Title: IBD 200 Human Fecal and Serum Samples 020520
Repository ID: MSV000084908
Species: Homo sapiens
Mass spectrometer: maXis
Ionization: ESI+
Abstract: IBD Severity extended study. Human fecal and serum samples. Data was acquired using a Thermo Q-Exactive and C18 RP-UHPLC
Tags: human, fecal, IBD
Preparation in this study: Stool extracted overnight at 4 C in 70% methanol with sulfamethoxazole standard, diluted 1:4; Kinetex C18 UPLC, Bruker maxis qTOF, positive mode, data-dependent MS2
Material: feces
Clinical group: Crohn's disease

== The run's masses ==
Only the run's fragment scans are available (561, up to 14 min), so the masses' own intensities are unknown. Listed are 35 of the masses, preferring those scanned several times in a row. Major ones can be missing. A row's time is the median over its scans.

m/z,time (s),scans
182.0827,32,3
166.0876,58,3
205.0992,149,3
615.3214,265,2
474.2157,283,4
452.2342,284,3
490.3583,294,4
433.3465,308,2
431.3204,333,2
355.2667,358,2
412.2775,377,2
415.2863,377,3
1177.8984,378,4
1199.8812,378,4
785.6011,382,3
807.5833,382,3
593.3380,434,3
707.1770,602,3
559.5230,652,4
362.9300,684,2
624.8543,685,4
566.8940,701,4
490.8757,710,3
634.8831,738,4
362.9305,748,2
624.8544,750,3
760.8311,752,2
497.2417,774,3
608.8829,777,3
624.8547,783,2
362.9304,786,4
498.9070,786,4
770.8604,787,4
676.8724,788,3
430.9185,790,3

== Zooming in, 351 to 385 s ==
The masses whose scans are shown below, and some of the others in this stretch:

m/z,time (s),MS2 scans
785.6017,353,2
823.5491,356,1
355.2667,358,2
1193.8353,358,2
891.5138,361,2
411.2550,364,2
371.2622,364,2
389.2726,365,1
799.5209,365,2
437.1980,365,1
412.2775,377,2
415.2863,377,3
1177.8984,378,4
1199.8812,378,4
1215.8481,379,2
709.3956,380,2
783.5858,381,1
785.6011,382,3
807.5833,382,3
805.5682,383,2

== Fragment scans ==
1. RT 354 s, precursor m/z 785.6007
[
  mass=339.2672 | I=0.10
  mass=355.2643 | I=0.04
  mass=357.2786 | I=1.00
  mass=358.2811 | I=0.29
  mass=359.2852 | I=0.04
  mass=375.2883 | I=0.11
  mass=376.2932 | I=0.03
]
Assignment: Ion formula probably C48H81O8+. A better scan would help confirm this.
Assigned peaks:
- 339.2672 = C24H35O+
- 355.2643 = C24H35O2+
- 357.2786 = C24H37O2+
- 375.2883 = C24H39O3+

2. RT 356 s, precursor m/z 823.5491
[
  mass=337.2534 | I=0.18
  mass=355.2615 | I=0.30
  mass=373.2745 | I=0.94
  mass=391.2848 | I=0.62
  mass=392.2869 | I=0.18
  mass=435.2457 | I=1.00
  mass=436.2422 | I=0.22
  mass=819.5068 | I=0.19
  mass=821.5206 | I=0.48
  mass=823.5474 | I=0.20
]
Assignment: Ion formula probably C48H80KO8+. Another ion of the same compound would help confirm this.
Assigned peaks:
- 373.2745 = C24H37O3+
- 391.2848 = C24H39O4+
- 823.5474 = C48H80KO8+ (precursor)

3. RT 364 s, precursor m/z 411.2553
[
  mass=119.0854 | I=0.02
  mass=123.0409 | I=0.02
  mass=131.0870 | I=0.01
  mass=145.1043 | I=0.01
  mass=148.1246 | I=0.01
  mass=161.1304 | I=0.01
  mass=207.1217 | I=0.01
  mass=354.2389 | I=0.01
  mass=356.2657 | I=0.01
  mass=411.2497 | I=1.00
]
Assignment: Ion formula probably C24H36NaO4+. A better scan would help confirm this.
Assigned peaks:
- 119.0854 = C9H11+
- 123.0409 = C5H8NaO2+
- 131.0870 = C10H11+
- 411.2497 = C24H36NaO4+ (precursor)

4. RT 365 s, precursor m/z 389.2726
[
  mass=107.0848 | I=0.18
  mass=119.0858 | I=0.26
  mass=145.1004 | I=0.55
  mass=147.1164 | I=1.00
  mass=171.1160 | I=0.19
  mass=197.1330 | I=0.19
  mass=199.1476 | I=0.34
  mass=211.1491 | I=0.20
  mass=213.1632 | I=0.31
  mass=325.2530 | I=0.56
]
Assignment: [M+H]+ of C24H36O4; best candidate, uncertain: 3,12-Diketocholanic acid, CC(CCC(=O)O)C1CCC2C3CCC4CC(=O)CCC4(C)C3CC(=O)C12C.
Assigned peaks:
- 107.0848 = C8H11+
- 119.0858 = C9H11+
- 145.1004 = C11H13+
- 147.1164 = C11H15+
- 171.1160 = C13H15+
- 197.1330 = C15H17+ loss of C9H20O4
- 199.1476 = C15H19+ loss of C9H18O4
- 211.1491 = C16H19+ loss of C8H18O4
- 213.1632 = C16H21+ loss of C8H16O4
- 325.2530 = C23H33O+ loss of CH2O2 + H2O
Ranked candidates for C24H36O4 [M+H]+:
- 3,12-Diketocholanic acid, CC(CCC(=O)O)C1CCC2C3CCC4CC(=O)CCC4(C)C3CC(=O)C12C: 0.67
- 7,12-Dioxo-5beta-cholan-24-oic acid, CC(CCC(=O)O)C1CCC2C3C(=O)CC4CCCCC4(C)C3CC(=O)C12C: 0.03
- other: 0.30

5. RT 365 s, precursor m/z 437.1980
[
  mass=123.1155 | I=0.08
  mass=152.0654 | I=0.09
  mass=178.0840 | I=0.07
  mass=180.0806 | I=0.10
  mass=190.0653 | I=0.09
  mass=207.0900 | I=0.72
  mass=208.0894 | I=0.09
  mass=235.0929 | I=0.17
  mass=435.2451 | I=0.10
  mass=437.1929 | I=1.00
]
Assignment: Ion formula probably C24H30NaO6+. A better scan would help confirm this.

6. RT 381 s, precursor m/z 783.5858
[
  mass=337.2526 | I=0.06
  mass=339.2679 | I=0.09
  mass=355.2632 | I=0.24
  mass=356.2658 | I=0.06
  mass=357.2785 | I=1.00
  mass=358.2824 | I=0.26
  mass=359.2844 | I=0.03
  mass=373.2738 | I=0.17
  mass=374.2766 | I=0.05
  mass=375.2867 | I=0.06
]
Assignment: [M+H]+ of C48H78O8; a weak lead is CC(CCC(=O)O)C1CCC2C3C(O)CC4CC(OC(=O)CCC(C)C5CCC6C7C(O)CC8CC(O)CCC8(C)C7CC(O)C56C)CCC4(C)C3CCC12C or something close to it.
Assigned peaks:
- 337.2526 = C24H33O+
- 339.2679 = C24H35O+
- 355.2632 = C24H35O2+
- 357.2785 = C24H37O2+
- 373.2738 = C24H37O3+
- 375.2867 = C24H39O3+
Ranked candidates for C48H78O8 [M+H]+:
- CC(CCC(=O)O)C1CCC2C3C(O)CC4CC(OC(=O)CCC(C)C5CCC6C7C(O)CC8CC(O)CCC8(C)C7CC(O)C56C)CCC4(C)C3CCC12C: 0.38
- CC(CCC(=O)OC1CCC2(C)C(C1)CC(O)C1C2CC(O)C2(C)C(C(C)CCC(=O)O)CCC12)C1CCC2C3CCC4CC(O)CCC4(C)C3CC(O)C12C: 0.10
- CC(CCC(=O)OC1CCC2(C)C(C1)CC(O)C1C2CC(O)C2(C)C(C(C)CCC(=O)O)CCC12)C1CCC2C3C(O)CC4CC(O)CCC4(C)C3CCC12C: 0.07
- other: 0.45

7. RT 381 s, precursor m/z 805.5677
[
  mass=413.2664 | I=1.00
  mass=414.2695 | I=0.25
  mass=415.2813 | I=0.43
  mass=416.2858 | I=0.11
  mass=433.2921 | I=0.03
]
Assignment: Elutes with scan 6, and the two masses fit one molecule, C48H78O8, as [M+H]+ there and [M+Na]+ here. That would make the ion C48H78NaO8+.

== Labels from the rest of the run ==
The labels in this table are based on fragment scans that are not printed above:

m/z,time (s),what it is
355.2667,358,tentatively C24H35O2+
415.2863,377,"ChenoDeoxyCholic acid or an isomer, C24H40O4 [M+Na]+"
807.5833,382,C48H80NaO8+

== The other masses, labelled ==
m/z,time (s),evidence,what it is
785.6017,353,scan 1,tentatively C48H81O8+
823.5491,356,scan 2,tentatively C48H80KO8+
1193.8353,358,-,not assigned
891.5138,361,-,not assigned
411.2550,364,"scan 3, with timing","probably [M+Na]+ of the molecule that gives 389.2726 (tentatively 3,12-Diketocholanic acid)"
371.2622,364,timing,"probably [M+H-H2O]+ of the molecule that gives 389.2726 (tentatively 3,12-Diketocholanic acid)"
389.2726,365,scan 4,"tentatively 3,12-Diketocholanic acid, C24H36O4 [M+H]+"
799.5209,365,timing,"probably [2M+Na]+ of the molecule that gives 389.2726 (tentatively 3,12-Diketocholanic acid)"
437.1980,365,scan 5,tentatively C24H30NaO6+
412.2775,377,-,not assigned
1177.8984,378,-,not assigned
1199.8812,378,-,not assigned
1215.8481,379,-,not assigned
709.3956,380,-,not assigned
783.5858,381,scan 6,"tentatively CC(CCC(=O)O)C1CCC2C3C(O)CC4CC(OC(=O)CCC(C)C5CCC6C7C(O)CC8CC(O)CCC8(C)C7CC(O)C56C)CCC4(C)C3CCC12C or an isomer, C48H78O8 [M+H]+"
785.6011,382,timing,probably [2M+H]+ of the molecule that gives 415.2863 (ChenoDeoxyCholic acid or an isomer)
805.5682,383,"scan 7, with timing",probably [M+Na]+ of the molecule that gives 783.5858 (C48H78O8)

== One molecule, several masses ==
- At 365 s, 4 masses probably come from one molecule, tentatively 3,12-Diketocholanic acid (C24H36O4): 389.2726 [M+H]+, 411.2550 [M+Na]+, 371.2622 [M+H-H2O]+ and 799.5209 [2M+Na]+.
- At 377 s, 2 masses probably come from one molecule, ChenoDeoxyCholic acid or an isomer (C24H40O4): 415.2863 [M+Na]+ and 785.6011 [2M+H]+.
- At 381 s, 2 masses probably come from one molecule, tentatively CC(CCC(=O)O)C1CCC2C3C(O)CC4CC(OC(=O)CCC(C)C5CCC6C7C(O)CC8CC(O)CCC8(C)C7CC(O)C56C)CCC4(C)C3CCC12C or an isomer (C48H78O8): 783.5858 [M+H]+ and 805.5682 [M+Na]+.